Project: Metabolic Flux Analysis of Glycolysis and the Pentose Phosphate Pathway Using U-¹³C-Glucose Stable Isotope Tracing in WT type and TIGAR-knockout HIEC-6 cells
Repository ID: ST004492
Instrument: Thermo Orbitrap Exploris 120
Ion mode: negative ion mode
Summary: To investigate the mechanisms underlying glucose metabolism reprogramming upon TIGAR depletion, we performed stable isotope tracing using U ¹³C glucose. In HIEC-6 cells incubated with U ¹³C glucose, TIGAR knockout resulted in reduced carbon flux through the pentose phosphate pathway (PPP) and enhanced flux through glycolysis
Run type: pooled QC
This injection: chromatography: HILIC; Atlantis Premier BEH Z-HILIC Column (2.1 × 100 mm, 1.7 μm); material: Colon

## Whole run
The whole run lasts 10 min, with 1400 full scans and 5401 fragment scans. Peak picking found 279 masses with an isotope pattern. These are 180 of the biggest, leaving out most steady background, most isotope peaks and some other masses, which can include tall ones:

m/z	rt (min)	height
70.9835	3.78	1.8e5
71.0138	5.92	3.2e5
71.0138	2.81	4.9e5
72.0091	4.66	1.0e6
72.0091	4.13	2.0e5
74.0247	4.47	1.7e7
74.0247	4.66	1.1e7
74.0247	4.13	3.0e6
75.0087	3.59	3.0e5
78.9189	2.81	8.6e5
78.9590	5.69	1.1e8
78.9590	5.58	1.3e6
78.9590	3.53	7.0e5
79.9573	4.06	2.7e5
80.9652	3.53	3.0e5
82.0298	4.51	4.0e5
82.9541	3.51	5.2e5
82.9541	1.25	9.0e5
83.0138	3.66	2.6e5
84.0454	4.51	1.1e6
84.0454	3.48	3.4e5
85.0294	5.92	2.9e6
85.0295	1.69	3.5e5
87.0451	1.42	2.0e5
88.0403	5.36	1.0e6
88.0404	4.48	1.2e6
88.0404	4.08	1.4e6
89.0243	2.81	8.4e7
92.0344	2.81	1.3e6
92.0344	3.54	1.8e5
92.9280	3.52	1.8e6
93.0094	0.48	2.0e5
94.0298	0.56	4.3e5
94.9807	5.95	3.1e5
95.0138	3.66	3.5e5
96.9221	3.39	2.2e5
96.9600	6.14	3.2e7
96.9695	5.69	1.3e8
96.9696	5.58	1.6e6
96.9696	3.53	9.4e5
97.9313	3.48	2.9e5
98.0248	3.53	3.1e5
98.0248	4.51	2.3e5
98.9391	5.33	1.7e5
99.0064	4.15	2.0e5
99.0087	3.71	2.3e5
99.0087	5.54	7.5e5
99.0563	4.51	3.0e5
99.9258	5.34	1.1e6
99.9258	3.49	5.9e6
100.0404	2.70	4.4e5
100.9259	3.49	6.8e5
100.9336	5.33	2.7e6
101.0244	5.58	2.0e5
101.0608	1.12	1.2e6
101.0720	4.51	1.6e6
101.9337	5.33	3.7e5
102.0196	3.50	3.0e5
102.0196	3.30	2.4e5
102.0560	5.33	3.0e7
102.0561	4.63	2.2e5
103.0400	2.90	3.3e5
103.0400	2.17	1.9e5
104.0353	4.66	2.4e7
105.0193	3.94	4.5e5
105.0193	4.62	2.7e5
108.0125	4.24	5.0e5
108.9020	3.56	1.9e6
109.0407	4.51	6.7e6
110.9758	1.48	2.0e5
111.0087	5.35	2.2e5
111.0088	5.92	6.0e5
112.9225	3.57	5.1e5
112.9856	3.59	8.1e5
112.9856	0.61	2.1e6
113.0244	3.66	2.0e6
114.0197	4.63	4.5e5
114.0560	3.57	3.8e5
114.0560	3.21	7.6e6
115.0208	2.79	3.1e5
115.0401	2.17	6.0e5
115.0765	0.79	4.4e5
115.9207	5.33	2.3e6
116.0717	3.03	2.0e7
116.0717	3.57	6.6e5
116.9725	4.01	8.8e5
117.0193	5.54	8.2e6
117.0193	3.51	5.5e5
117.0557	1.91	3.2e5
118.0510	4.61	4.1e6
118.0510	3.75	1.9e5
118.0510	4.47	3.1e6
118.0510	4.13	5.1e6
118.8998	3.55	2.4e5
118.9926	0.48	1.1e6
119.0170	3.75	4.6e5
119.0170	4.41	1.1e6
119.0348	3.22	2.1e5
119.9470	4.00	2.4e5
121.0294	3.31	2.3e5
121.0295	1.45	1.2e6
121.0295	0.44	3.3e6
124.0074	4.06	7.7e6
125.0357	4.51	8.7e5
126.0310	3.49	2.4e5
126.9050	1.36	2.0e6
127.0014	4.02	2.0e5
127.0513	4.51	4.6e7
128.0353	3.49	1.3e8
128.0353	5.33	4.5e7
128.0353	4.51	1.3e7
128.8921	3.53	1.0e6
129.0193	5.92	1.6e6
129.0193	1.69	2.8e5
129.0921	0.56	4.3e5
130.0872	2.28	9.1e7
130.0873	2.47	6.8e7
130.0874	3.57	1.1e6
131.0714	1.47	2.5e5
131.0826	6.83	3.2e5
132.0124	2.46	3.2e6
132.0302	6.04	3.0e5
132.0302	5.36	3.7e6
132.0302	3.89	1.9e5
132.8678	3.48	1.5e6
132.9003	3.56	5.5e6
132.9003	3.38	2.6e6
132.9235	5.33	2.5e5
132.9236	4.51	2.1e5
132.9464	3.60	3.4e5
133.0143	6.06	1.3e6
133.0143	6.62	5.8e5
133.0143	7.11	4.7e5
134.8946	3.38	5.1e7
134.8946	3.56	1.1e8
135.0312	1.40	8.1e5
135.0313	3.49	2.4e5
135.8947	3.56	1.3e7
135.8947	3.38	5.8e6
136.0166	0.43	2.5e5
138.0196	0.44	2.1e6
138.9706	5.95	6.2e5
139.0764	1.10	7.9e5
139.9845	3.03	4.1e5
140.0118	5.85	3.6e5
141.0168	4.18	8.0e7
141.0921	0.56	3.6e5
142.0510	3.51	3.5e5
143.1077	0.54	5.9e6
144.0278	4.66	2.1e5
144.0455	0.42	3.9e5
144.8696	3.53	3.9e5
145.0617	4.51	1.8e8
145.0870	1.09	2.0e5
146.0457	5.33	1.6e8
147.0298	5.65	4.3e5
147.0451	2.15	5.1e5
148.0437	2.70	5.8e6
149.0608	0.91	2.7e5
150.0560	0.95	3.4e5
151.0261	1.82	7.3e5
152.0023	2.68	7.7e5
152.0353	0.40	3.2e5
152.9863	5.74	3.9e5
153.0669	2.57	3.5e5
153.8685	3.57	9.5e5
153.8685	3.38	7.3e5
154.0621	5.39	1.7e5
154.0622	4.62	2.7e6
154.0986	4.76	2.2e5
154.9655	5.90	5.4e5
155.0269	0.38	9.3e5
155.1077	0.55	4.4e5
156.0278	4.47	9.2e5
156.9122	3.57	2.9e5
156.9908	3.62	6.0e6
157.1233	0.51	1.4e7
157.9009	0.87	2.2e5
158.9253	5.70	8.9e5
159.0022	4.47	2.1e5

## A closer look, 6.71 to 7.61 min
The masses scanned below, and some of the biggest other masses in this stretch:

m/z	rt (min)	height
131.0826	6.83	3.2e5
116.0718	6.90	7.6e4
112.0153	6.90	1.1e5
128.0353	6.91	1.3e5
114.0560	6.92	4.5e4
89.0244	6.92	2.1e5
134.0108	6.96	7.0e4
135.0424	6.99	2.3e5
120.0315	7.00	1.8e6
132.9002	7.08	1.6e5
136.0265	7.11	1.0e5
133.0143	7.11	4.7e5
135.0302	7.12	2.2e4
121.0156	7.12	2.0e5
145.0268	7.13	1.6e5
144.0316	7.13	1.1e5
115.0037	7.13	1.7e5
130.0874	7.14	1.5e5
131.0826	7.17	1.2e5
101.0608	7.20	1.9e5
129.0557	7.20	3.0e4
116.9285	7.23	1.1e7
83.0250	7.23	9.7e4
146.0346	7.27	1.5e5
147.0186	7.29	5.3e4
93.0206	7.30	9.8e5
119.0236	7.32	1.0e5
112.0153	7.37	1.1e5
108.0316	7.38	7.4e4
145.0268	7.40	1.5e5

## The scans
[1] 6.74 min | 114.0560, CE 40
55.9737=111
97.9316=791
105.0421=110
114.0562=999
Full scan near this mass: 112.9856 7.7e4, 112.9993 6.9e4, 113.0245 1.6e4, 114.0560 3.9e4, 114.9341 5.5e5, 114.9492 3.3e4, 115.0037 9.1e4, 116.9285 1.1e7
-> Tentative composition C5H8NO2-.

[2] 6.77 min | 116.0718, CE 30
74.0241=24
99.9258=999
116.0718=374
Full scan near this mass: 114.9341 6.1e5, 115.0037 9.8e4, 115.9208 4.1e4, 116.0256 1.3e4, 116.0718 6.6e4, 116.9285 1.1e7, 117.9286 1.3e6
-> The ion is C5H10NO2-. This scan alone may not settle the call. Some main peaks are unassigned, so the spectrum may be mixed.

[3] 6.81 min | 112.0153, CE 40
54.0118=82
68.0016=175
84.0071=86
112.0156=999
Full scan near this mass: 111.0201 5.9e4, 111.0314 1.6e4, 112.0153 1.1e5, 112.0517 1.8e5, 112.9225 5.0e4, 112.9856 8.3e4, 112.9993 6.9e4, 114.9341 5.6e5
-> C3H2N3O2-; most likely C3H3N3O2 as [M-H]-. No structure assigned. The spectrum may be mixed.
Peaks:
- 68.0016: C2N2O-•
- 112.0156: precursor
Ranked candidates for C3H3N3O2 [M-H]-:
- Nitroimidazole, O=[N+]([O-])c1ncc[nH]1 (34%)
- other (66%)

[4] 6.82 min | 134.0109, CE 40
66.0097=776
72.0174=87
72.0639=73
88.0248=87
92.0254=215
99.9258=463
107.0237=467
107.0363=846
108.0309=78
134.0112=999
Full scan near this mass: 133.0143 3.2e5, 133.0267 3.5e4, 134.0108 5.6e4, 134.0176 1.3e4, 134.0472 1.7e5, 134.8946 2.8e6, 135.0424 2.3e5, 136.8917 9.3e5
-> Unassigned. The spectrum may be mixed.

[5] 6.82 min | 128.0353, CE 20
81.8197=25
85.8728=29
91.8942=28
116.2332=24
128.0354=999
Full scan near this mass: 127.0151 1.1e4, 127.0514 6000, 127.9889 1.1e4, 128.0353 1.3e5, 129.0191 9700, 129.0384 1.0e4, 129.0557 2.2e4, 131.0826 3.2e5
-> The ion is C5H6NO3-. This scan alone may not settle the call.

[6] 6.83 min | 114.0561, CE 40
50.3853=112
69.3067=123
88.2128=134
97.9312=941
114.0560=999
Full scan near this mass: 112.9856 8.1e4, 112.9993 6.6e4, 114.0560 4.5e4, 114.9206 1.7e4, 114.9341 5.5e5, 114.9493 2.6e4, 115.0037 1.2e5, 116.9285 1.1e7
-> Tentative composition C5H8NO2-. This scan alone may not settle the call. Some main peaks are unassigned, so the spectrum may be mixed.

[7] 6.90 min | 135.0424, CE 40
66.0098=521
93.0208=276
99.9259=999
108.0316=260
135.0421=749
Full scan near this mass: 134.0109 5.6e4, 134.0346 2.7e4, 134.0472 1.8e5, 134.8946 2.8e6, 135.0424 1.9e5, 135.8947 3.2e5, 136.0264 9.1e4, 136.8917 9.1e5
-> C4H3N6-; most likely C4H4N6 as [M-H]-. No structure assigned. The spectrum may be mixed.
Ranked candidates for C4H4N6 [M-H]-:
- [1,2,4]triazolo[1,5-a][1,3,5]triazin-7-amine, Nc1ncnc2ncnn12 (5%)
- 4,6-diamino-1,3,5-triazine-2-carbonitrile, N#Cc1nc(N)nc(N)n1 (5%)
- N=c1nc2nc[nH]nc-2[nH]1 (in silico) (3%)
- other (87%)

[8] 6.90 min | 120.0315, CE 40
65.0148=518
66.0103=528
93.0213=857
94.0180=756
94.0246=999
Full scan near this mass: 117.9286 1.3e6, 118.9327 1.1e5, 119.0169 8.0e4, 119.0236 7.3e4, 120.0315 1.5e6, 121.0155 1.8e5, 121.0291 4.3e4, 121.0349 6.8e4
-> C4H2N5-; most likely C4H3N5 as [M-H]-. No structure assigned.
Peaks:
- 65.0148: C3HN2- (loss of CHN3)

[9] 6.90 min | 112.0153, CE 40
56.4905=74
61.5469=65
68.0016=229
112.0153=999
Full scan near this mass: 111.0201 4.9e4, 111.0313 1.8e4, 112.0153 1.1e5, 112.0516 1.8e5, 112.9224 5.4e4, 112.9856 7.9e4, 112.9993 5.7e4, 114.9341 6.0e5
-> C3H2N3O2-; most likely C3H3N3O2 as [M-H]-. No structure assigned. This scan alone may not settle the call. The spectrum may be mixed.
Peaks:
- 68.0016: C2N2O-•
- 112.0153: precursor
Ranked candidates for C3H3N3O2 [M-H]-:
- Nitroimidazole, O=[N+]([O-])c1ncc[nH]1 (25%)
- other (75%)

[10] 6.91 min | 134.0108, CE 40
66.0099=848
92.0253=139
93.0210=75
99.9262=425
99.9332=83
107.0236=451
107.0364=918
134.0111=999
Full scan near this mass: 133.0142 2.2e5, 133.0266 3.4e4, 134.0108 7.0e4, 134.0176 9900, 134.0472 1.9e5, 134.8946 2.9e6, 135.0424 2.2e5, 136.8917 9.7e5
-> Unassigned. The spectrum may be mixed.

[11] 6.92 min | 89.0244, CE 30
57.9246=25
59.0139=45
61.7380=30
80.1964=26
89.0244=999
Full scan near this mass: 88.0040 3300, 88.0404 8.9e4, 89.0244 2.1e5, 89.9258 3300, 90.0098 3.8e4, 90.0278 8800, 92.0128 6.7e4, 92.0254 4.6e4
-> Tentative composition C3H5O3-. Another ion of the same compound would help confirm this.

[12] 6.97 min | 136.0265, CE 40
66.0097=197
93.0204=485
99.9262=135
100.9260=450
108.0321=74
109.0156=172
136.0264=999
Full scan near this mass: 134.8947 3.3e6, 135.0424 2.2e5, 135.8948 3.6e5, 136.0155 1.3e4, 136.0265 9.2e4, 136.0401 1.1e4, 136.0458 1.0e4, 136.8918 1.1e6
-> C4H2N5O-; most likely C4H3N5O as [M-H]-. No structure assigned.

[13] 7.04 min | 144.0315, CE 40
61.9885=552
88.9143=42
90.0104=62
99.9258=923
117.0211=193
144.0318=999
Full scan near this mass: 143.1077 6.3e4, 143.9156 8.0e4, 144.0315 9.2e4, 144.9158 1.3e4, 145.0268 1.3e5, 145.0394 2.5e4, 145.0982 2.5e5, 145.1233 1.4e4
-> Tentative composition C6H2N5-. Some main peaks are unassigned, so the spectrum may be mixed. The spectrum may be mixed.

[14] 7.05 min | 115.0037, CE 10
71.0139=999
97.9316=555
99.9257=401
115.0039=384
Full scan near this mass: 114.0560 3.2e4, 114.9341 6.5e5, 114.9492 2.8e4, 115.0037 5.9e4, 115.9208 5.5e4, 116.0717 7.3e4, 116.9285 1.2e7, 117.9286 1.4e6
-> C4H3O4-; most likely C4H4O4 as [M-H]-. No structure assigned.
Peaks:
- 71.0139: C3H3O2- (loss of CO2)
- 115.0039: precursor
Ranked candidates for C4H4O4 [M-H]-:
- Fumaric acid, O=C(O)C=CC(=O)O (29%)
- 2-formyl-3-hydroxyprop-2-enoic acid, O=CC(=CO)C(=O)O (6%)
- 3-hydroxy-4-oxobut-2-enoic acid, O=CC(O)=CC(=O)O (4%)
- 2-methylidenepropanedioic acid, C=C(C(=O)O)C(=O)O (3%)
- other (58%)

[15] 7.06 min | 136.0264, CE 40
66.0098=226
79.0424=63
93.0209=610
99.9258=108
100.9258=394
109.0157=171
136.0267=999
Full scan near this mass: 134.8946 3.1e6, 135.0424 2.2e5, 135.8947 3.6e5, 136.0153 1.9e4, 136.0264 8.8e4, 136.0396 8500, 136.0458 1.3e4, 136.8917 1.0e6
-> C4H2N5O-; most likely C4H3N5O as [M-H]-. No structure assigned.

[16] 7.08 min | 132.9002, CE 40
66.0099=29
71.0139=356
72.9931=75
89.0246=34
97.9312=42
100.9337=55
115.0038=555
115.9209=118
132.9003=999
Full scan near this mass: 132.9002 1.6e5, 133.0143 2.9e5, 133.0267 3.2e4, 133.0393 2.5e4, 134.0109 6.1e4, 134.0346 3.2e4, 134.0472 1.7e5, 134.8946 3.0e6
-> No annotation. The spectrum may be mixed.

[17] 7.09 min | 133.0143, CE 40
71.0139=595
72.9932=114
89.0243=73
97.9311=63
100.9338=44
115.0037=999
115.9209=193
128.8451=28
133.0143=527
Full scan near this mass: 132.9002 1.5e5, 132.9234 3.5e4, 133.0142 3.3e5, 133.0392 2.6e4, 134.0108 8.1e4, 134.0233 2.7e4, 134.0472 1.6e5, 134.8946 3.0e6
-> The ion is C4H5O5-. This scan alone may not settle the call.
Peaks:
- 71.0139: C3H3O2- (loss of CH2O3)
- 72.9932: C2HO3- (loss of C2H4O2)
- 89.0243: C3H5O3- (loss of CO2)
- 115.0037: C4H3O4- (loss of H2O)
- 133.0143: precursor

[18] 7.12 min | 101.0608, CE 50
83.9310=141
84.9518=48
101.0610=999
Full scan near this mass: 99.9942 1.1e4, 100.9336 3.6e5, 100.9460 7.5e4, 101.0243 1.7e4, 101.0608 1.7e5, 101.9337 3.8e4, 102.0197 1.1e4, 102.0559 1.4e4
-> Tentative composition C5H9O2-. The spectrum may be mixed.

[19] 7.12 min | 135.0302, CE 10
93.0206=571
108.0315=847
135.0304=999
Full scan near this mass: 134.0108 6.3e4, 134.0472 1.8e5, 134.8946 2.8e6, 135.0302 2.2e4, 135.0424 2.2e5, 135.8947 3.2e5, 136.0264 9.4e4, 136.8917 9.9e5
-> Tentative composition C4H7O5-. The spectrum may be mixed.

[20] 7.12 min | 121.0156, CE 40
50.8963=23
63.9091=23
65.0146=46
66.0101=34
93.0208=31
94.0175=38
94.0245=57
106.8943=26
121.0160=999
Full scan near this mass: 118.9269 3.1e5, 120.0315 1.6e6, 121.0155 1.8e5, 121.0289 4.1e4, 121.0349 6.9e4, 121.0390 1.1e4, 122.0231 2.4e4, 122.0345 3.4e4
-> Tentative composition C4HN4O-.

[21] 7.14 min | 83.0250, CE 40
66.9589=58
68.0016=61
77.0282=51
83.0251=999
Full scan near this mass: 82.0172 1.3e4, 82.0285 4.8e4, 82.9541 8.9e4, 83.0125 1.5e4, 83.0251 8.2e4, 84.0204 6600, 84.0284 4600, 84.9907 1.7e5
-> C3H3N2O-; most likely C3H4N2O as [M-H]-. No structure assigned. The spectrum may be mixed.

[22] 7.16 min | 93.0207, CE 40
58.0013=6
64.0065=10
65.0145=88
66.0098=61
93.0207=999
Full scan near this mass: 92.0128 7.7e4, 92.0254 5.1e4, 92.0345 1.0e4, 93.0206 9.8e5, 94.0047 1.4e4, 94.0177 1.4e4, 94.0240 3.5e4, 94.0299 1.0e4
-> C3HN4-; most likely C3H2N4 as [M-H]-. No structure assigned.

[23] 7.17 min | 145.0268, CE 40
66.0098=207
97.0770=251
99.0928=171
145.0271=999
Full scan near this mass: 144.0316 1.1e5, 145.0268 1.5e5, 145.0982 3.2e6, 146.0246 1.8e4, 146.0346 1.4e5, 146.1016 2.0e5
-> The ion is C5HN6-. This scan alone may not settle the call. The spectrum may be mixed.

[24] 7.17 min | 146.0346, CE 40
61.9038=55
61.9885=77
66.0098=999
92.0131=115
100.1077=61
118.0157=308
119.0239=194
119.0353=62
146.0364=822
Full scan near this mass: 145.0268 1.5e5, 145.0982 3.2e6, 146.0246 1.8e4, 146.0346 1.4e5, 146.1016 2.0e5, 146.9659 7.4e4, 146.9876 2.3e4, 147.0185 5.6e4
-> Tentative composition C7H4N3O-. The spectrum may be mixed.

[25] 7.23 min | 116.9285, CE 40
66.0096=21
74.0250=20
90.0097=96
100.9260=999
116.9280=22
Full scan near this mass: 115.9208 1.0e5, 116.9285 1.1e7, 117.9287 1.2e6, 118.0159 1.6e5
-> Reads as inorganic or metal-containing ion. This scan alone may not settle the call.

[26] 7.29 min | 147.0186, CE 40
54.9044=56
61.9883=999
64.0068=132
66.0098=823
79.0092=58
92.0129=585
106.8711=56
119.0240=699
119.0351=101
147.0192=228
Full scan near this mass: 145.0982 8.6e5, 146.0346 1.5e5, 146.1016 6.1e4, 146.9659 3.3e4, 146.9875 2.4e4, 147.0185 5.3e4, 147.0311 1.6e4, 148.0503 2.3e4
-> Precursor loses CO to 119.0240. The spectrum may be mixed.

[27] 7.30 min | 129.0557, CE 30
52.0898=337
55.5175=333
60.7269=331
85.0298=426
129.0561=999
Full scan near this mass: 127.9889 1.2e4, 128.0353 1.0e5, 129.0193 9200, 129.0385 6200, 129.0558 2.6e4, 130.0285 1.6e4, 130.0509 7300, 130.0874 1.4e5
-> The ion is C6H9O3-. This scan alone may not settle the call.

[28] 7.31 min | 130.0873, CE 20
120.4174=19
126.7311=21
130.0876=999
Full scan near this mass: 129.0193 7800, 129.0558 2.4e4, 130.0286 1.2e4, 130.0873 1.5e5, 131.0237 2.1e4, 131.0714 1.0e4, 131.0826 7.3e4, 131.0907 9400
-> Tentative composition C6H12NO2-. This scan alone may not settle the call.

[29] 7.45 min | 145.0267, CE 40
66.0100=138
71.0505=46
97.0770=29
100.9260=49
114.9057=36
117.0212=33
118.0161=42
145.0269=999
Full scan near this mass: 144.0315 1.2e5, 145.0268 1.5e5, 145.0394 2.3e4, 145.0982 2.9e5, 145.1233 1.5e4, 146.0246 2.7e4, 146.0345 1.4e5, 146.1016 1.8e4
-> Tentative composition C5HN6-. The call may need more than this one scan. The spectrum may be mixed.

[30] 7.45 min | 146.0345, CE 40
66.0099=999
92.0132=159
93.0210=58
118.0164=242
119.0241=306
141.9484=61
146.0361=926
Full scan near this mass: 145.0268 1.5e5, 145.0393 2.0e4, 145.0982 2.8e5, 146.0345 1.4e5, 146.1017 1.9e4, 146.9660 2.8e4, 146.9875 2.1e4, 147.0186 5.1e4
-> Tentative composition C7H4N3O-.

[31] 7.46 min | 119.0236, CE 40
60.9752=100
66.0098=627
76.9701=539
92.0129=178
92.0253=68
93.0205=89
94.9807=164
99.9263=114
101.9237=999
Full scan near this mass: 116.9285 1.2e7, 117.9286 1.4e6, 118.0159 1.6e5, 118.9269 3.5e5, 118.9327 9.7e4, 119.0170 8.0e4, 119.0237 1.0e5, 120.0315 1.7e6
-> Unknown. The spectrum may be mixed.

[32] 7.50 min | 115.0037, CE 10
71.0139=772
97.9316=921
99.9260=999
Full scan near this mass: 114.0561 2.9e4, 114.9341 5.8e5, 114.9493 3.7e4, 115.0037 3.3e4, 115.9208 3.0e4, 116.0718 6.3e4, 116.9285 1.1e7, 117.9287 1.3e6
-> C4H3O4-; most likely C4H4O4 as [M-H]-. No structure assigned. The spectrum may be mixed.

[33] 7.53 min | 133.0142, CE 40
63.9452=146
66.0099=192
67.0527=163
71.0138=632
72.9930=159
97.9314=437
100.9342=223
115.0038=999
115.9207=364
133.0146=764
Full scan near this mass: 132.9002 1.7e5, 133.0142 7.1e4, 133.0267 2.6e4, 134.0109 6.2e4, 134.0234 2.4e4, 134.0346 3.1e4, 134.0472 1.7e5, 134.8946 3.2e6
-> The ion is C4H5O5-. The spectrum may be mixed.

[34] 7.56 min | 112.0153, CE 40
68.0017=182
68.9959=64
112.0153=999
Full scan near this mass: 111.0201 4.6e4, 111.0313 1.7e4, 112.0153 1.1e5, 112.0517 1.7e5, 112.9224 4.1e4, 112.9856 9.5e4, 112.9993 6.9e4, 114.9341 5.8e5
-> C3H2N3O2-; most likely C3H3N3O2 as [M-H]-. No structure assigned. The spectrum may be mixed.
Peaks:
- 68.0017: C2N2O-•
- 112.0153: precursor

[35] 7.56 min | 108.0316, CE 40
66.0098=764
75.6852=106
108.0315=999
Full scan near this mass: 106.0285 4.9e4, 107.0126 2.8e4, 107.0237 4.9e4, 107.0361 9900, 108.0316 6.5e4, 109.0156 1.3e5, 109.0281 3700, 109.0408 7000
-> C3H2N5-; most likely C3H3N5 as [M-H]-. No structure assigned. This scan alone may not settle the call.

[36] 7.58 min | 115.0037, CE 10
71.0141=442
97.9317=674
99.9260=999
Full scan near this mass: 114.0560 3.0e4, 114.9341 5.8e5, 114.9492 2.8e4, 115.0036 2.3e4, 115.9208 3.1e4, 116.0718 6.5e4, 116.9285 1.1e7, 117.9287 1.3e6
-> C4H3O4-; most likely C4H4O4 as [M-H]-. No structure assigned. The spectrum may be mixed.

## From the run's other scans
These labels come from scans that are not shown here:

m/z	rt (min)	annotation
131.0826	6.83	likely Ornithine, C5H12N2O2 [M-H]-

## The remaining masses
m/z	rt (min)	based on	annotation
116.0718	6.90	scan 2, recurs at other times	probably C5H10NO2- (the spectrum may be mixed) (perhaps background, or a peak's tail)
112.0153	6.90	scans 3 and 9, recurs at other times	probably C3H3N3O2 [M-H]- (the spectrum may be mixed) (perhaps background, or a peak's tail)
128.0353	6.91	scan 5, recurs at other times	probably C5H6NO3- (perhaps background, or a peak's tail)
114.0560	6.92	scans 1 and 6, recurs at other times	tentatively C5H8NO2- (perhaps background, or a peak's tail)
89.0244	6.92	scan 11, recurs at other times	tentatively C3H5O3- (perhaps background, or a peak's tail)
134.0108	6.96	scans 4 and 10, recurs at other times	unlabelled (perhaps background, or a peak's tail)
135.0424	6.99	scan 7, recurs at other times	probably C4H4N6 [M-H]- (the spectrum may be mixed) (perhaps background, or a peak's tail)
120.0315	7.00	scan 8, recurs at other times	probably C4H3N5 [M-H]- (perhaps background, or a peak's tail)
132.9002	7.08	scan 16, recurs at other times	unlabelled (perhaps background, or a peak's tail)
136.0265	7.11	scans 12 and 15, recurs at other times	probably C4H3N5O [M-H]- (perhaps background, or a peak's tail)
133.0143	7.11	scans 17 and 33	probably C4H5O5-
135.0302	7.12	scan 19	tentatively C4H7O5- (the spectrum may be mixed)
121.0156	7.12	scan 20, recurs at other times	tentatively C4HN4O- (perhaps background, or a peak's tail)
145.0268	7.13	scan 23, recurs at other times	probably C5HN6- (the spectrum may be mixed) (perhaps background, or a peak's tail)
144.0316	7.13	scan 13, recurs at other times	tentatively C6H2N5- (the spectrum may be mixed) (perhaps background, or a peak's tail)
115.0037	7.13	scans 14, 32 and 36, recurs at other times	probably C4H4O4 [M-H]- (perhaps background, or a peak's tail)
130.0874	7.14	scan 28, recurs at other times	tentatively C6H12NO2- (perhaps background, or a peak's tail)
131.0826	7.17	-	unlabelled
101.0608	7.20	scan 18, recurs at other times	tentatively C5H9O2- (the spectrum may be mixed) (perhaps background, or a peak's tail)
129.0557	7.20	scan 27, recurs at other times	probably C6H9O3- (perhaps background, or a peak's tail)
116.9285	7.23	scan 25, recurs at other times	probably an inorganic or metal-containing ion (perhaps background, or a peak's tail)
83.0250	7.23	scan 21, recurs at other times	probably C3H4N2O [M-H]- (the spectrum may be mixed) (perhaps background, or a peak's tail)
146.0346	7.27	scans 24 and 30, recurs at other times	tentatively C7H4N3O- (the spectrum may be mixed) (perhaps background, or a peak's tail)
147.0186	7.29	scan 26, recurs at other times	unlabelled (perhaps background, or a peak's tail)
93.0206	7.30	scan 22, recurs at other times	probably C3H2N4 [M-H]- (perhaps background, or a peak's tail)
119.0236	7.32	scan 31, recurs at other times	unlabelled (perhaps background, or a peak's tail)
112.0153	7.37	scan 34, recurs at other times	probably C3H3N3O2 [M-H]- (the spectrum may be mixed) (perhaps background, or a peak's tail)
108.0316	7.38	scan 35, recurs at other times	probably C3H3N5 [M-H]- (perhaps background, or a peak's tail)
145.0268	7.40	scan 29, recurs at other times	tentatively C5HN6- (the spectrum may be mixed) (perhaps background, or a peak's tail)